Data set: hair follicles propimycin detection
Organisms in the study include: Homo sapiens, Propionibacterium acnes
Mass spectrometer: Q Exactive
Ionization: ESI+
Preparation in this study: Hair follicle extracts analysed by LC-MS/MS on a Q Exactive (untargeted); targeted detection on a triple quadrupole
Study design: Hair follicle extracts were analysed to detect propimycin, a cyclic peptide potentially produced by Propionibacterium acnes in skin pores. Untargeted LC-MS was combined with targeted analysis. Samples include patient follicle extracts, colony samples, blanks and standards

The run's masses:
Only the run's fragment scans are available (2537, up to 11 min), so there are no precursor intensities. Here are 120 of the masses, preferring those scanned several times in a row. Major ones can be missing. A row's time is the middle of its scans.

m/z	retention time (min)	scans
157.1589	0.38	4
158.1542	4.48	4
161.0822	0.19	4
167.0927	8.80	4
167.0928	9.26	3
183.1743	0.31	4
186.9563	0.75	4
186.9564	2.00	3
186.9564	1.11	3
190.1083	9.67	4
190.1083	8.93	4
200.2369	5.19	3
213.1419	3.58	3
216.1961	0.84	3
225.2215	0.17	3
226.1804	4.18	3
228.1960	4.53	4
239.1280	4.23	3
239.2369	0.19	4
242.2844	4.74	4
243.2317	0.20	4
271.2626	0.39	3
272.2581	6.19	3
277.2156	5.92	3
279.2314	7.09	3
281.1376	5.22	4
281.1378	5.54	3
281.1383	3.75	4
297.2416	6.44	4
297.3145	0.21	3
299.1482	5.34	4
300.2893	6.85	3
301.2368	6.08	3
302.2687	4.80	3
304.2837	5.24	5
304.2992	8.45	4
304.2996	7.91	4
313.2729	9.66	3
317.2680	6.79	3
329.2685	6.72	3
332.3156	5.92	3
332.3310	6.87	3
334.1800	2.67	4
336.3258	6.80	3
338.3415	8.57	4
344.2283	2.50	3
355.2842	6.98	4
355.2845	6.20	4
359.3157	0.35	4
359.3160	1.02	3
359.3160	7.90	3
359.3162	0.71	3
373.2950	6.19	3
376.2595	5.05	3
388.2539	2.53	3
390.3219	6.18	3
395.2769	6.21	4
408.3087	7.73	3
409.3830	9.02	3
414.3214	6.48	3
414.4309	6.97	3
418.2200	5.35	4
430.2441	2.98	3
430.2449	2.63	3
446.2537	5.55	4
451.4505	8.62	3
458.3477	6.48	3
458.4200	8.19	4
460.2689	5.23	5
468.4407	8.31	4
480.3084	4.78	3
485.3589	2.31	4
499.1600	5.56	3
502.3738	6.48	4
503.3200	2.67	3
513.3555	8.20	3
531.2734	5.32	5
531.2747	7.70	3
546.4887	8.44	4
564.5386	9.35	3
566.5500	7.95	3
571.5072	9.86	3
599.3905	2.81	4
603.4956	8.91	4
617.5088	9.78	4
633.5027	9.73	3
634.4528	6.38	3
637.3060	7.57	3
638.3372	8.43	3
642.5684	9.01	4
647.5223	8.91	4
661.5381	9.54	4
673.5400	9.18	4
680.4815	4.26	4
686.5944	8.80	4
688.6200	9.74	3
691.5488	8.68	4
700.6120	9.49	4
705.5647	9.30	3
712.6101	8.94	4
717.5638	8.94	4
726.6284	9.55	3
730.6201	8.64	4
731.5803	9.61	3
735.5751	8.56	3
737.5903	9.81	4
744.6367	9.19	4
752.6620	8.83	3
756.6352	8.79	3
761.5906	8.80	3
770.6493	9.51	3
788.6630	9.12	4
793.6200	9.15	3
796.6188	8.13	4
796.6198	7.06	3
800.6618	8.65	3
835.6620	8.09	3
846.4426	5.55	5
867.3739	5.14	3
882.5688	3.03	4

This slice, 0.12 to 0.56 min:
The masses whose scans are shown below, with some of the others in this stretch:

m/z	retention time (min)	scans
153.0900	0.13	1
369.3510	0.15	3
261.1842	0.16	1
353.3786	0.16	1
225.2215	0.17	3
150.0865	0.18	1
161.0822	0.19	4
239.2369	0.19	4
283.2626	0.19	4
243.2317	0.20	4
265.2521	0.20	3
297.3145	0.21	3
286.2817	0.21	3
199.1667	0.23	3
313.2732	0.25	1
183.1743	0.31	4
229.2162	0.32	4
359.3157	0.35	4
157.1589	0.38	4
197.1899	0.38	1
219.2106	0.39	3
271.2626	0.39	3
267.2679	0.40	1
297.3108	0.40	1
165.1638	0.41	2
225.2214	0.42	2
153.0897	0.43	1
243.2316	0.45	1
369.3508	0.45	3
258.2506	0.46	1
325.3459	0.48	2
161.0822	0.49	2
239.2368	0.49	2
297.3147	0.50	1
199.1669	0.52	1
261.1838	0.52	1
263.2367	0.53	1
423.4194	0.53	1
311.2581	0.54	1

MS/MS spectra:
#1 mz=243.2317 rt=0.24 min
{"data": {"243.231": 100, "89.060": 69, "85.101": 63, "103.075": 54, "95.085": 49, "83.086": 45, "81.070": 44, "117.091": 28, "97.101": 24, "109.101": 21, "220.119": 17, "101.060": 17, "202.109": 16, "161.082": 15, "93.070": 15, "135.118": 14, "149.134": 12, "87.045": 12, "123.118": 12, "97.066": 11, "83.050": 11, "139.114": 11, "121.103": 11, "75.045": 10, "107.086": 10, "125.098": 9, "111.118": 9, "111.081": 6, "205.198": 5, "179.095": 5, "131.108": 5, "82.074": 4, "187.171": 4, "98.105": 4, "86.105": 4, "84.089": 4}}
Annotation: A weak lead: FA 15:0, C15H30O2, [M+H]+.

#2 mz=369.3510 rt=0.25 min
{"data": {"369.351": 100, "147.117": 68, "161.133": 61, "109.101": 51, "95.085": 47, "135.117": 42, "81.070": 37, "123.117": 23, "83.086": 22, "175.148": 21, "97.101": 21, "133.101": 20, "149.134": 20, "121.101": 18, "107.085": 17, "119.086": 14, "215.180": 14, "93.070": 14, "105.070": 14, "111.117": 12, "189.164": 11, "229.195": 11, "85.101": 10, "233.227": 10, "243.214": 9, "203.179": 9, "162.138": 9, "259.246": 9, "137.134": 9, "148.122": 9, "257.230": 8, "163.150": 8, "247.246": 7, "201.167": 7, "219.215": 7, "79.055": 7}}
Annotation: Ion formula C27H45+; adduct and structure open. Likely class: Steroids and steroid derivatives.

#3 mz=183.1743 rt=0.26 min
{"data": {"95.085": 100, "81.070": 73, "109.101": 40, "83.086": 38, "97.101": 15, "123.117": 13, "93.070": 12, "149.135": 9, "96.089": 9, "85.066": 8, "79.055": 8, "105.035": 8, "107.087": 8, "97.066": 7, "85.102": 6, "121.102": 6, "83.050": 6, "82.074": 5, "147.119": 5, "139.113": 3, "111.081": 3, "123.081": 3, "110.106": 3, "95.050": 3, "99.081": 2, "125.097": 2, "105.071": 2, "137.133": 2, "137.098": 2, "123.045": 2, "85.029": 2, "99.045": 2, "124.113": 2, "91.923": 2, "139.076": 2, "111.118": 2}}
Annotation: Ion C12H23O+, likely [M+H]+ of C12H22O; structure open.
Possible structures for C12H22O [M+H]+ (probability): Cyclododecanone, O=C1CCCCCCCCCCC1 6%; dodec-8-enal, CCCC=CCCCCCCC=O 4%; not listed 90%

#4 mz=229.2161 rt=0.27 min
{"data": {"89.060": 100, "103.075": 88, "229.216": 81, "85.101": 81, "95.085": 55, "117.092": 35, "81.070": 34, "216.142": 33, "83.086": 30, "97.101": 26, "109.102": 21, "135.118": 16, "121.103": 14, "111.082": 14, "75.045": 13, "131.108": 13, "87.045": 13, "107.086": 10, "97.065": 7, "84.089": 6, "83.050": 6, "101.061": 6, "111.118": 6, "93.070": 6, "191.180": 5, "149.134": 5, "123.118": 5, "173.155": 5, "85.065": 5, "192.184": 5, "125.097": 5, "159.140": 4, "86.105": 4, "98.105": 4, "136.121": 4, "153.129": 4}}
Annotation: Assigned product ions: 103.075 C5H11O2+, 97.101 C7H13+, 95.085 C7H11+, 85.101 C6H13+, 83.086 C6H11+, 81.070 C6H9+. Ion C14H29O2+, likely [M+H]+ of C14H28O2; structure open. Likely class: Fatty Acyls.
Possible structures for C14H28O2 [M+H]+ (probability): Ethyl dodecanoate, CCCCCCCCCCCC(=O)OCC 8%; Myristic acid, CCCCCCCCCCCCCC(=O)O 7%; not listed 85%

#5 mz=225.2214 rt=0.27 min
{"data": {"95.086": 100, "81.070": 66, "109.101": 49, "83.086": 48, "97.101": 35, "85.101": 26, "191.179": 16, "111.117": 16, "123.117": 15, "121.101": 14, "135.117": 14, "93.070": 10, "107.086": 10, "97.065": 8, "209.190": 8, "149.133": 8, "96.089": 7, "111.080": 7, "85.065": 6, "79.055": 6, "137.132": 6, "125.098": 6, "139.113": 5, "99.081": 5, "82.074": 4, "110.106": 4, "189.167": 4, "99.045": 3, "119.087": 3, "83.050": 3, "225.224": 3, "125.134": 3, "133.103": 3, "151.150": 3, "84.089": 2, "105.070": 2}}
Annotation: Comes out with scan 1, and the two masses fit one molecule, C15H30O2, as [M+H]+ there and [M+H-H2O]+ here. The ion is then C15H29O+.

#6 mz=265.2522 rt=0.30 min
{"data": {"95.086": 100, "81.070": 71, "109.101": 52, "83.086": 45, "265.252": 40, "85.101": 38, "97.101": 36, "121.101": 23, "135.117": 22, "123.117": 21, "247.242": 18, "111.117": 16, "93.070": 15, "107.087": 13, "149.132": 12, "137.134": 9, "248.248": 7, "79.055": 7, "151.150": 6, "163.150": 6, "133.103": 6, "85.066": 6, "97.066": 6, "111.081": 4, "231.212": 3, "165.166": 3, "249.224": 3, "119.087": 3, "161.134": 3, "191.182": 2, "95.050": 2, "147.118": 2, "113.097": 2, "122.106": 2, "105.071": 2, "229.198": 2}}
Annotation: Ion formula C18H33O+; adduct and structure open.

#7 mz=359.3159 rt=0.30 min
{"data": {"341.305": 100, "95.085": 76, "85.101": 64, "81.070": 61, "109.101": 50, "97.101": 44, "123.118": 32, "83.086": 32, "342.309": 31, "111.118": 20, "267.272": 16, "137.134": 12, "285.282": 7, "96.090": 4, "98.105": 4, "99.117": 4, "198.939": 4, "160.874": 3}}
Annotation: Peaks explained: 341.305 C21H41O3+, 95.085 C7H11+. Tentative: MG 18:0 (C21H42O4, [M+H]+). The spectrum gives chain length, not branching or attachment site. Class: monoacylglycerol.

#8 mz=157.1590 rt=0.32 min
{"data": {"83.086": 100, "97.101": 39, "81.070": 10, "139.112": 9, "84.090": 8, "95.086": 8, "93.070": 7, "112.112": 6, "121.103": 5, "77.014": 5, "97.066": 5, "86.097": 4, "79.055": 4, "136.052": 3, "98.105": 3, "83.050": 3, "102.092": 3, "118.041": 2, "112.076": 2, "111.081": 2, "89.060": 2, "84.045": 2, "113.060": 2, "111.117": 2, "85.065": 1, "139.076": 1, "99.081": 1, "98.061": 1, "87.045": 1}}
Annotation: Ion C10H21O+, likely [M+H]+ of C10H20O; structure open.

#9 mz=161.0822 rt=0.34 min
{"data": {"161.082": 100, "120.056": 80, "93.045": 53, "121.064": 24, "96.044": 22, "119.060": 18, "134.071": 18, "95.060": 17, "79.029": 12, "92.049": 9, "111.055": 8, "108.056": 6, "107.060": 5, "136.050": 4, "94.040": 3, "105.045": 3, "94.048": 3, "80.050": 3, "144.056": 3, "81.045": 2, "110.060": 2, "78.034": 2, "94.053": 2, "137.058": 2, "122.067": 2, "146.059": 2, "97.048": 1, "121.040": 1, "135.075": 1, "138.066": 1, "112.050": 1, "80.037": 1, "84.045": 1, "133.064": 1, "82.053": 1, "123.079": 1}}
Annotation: Assigned ions: 120.056 C6H6N3+, 93.045 C5H5N2+. Ion formula C8H9N4+; adduct and structure open.

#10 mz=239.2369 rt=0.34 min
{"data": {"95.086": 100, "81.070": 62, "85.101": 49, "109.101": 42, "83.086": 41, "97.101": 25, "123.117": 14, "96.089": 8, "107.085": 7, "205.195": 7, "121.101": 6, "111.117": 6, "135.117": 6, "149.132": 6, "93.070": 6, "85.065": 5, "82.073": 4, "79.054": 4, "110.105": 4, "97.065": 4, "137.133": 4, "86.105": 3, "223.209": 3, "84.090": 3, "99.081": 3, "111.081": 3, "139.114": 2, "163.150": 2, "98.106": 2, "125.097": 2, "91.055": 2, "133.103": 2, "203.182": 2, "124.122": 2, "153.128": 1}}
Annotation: Ion formula C16H31O+; adduct and structure open. Likely class: Fatty Acyls.

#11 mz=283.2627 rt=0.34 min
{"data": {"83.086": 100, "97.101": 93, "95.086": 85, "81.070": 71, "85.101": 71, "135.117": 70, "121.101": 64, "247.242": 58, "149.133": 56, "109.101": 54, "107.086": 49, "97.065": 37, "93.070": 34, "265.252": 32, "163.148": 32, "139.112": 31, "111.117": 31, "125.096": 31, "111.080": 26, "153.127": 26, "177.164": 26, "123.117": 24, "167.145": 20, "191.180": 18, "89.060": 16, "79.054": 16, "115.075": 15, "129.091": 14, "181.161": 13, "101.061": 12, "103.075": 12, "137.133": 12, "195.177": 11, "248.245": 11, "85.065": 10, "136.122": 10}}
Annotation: Assigned ions: 97.101 C7H13+, 95.086 C7H11+, 83.086 C6H11+, 81.070 C6H9+. Ion formula C18H35O2+; adduct and structure open.

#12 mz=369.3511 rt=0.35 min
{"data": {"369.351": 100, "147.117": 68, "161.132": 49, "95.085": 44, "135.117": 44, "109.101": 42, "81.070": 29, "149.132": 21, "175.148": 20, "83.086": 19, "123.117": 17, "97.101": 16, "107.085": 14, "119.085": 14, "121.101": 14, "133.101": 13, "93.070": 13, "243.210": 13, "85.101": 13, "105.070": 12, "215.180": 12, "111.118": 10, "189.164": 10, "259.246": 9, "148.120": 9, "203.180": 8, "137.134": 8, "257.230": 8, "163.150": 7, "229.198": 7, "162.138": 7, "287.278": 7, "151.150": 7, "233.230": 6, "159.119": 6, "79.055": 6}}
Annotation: Ion formula C27H45+; adduct and structure open. Likely class: Steroids and steroid derivatives.

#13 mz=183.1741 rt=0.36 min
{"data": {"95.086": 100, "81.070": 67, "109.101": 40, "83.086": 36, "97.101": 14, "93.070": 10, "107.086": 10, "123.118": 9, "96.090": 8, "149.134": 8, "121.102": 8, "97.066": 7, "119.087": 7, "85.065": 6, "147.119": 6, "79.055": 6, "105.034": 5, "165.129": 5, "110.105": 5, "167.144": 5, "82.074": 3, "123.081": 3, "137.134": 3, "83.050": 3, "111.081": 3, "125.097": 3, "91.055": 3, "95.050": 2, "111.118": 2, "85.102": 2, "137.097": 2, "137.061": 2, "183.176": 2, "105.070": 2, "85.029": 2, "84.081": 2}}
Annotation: Assigned product ions: 109.101 C8H13+, 95.086 C7H11+, 83.086 C6H11+, 81.070 C6H9+. Ion C12H23O+, likely [M+H]+ of C12H22O; structure open.
Possible structures for C12H22O [M+H]+ (probability): Cyclododecanone, O=C1CCCCCCCCCCC1 6%; dodec-8-enal, CCCC=CCCCCCCC=O 4%; not listed 90%

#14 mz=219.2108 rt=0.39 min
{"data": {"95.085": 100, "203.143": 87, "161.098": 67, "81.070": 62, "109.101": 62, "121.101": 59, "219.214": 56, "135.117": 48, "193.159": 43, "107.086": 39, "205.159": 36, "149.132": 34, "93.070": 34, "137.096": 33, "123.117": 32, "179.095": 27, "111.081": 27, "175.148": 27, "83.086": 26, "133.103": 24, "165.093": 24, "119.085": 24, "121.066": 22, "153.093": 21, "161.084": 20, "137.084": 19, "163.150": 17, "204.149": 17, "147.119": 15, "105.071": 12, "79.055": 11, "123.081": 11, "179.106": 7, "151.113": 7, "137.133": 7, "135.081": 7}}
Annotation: Ion formula C16H27+; adduct and structure open.

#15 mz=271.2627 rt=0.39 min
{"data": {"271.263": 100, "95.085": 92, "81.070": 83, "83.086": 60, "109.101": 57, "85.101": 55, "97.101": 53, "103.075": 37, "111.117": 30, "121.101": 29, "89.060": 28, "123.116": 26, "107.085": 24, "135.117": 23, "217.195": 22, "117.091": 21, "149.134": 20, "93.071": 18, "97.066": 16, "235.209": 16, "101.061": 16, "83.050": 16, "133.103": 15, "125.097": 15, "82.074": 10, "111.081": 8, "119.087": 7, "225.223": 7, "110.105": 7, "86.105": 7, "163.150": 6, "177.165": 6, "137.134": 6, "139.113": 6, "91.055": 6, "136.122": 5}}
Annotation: Ion C17H35O2+, likely [M+H]+ of C17H34O2; structure open. Likely class: Fatty Acyls.

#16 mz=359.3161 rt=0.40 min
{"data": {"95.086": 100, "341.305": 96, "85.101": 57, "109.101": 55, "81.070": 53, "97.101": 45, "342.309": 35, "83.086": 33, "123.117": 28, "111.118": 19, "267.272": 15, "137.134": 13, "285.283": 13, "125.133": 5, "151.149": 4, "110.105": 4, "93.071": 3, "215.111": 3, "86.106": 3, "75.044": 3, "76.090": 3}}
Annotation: Fragment formulas: 341.305 C21H41O3+, 95.086 C7H11+, 85.101 C6H13+. C21H42O4, [M+H]+: MG 18:0 or an isomer (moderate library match). Class: monoacylglycerol.

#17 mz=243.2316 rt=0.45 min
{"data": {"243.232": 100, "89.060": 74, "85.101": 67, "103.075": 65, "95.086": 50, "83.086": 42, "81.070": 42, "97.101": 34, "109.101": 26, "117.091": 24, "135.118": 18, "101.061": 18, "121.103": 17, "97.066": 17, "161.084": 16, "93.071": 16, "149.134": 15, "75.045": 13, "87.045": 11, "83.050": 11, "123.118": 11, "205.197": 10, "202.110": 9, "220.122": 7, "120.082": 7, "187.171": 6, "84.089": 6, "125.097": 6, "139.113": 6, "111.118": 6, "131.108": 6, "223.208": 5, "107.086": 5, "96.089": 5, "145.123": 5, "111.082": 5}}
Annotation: Assigned product ions: 103.075 C5H11O2+, 95.086 C7H11+, 85.101 C6H13+, 83.086 C6H11+. A weak lead: FA 15:0, C15H30O2, [M+H]+.

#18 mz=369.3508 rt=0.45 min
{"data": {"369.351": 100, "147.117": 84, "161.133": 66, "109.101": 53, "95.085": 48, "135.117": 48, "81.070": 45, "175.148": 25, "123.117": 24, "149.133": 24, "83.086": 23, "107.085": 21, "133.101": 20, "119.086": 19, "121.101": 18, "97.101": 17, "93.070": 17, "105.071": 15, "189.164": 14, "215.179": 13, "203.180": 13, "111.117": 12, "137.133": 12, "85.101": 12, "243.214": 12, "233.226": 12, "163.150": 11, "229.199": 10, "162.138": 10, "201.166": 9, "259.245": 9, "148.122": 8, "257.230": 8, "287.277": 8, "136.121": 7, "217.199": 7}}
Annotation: Ion formula C27H45+; adduct and structure open. Likely class: Steroids and steroid derivatives.

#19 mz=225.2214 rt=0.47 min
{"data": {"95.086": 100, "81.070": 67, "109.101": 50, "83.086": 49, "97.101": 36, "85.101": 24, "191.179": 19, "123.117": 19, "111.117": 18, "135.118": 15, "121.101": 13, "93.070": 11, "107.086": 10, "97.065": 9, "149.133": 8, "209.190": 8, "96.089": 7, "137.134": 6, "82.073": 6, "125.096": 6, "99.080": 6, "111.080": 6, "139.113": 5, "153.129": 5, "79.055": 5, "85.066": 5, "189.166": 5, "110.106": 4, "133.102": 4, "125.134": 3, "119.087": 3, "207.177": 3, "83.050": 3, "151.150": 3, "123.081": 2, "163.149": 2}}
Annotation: Appears at about the same time as scan 17, and together they fit one molecule, C15H30O2, as [M+H]+ there and [M+H-H2O]+ here. So this ion is probably C15H29O+.

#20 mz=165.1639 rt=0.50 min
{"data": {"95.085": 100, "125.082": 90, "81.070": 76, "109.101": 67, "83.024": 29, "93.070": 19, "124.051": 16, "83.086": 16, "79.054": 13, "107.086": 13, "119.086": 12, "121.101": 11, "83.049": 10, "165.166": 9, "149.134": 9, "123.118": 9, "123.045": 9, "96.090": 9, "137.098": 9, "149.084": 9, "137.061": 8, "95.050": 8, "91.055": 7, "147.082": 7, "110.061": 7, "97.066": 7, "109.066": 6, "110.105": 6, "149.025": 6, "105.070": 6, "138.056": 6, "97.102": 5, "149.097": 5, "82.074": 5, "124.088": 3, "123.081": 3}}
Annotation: Fragment formulas: 95.085 C7H11+, 81.070 C6H9+. Ion formula C12H21+; adduct and structure open.

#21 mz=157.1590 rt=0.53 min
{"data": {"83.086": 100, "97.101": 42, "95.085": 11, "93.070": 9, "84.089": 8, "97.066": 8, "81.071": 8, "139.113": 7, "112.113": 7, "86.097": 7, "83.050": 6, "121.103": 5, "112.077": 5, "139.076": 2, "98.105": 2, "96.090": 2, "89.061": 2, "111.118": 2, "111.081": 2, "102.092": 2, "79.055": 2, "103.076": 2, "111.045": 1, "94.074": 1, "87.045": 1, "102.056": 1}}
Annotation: Ion C10H21O+, likely [M+H]+ of C10H20O; structure open.

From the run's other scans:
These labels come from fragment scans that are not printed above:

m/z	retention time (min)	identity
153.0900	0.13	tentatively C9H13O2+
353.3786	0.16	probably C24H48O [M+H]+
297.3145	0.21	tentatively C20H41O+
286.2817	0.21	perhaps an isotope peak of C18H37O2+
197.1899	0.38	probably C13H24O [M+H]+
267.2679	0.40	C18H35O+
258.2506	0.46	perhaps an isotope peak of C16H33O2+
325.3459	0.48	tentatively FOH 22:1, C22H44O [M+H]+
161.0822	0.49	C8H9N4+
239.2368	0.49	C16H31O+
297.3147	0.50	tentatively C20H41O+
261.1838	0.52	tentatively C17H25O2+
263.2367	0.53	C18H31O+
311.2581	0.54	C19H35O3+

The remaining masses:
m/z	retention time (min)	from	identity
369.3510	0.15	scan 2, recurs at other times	C27H45+ (perhaps background, or a peak's tail)
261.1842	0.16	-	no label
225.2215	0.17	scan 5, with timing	probably [M+H-H2O]+ of the molecule that gives 243.2317 (tentatively FA 15:0)
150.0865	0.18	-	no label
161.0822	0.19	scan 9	C8H9N4+
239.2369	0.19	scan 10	C16H31O+
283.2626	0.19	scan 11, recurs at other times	C18H35O2+ (perhaps background, or a peak's tail)
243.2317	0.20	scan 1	tentatively FA 15:0, C15H30O2 [M+H]+
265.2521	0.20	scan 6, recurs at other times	C18H33O+ (perhaps background, or a peak's tail)
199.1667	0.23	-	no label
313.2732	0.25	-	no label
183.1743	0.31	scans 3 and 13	probably C12H22O [M+H]+
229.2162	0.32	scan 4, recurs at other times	probably C14H28O2 [M+H]+ (perhaps background, or a peak's tail)
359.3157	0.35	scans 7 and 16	tentatively MG 18:0 or an isomer, C21H42O4 [M+H]+
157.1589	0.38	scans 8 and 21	probably C10H20O [M+H]+
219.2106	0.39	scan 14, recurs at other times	C16H27+ (perhaps background, or a peak's tail)
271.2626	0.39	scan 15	probably C17H34O2 [M+H]+
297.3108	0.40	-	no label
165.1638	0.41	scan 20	C12H21+
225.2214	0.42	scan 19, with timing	probably [M+H-H2O]+ of the molecule that gives 243.2316 (tentatively FA 15:0)
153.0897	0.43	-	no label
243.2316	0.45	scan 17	tentatively FA 15:0, C15H30O2 [M+H]+
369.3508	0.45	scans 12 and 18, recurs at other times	C27H45+ (perhaps background, or a peak's tail)
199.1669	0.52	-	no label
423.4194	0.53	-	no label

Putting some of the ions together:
- At 0.20 min, 2 masses probably come from one molecule, tentatively FA 15:0 (C15H30O2): 243.2317 [M+H]+ and 225.2215 [M+H-H2O]+.
- At 0.45 min, 2 masses probably come from one molecule, tentatively FA 15:0 (C15H30O2): 243.2316 [M+H]+ and 225.2214 [M+H-H2O]+.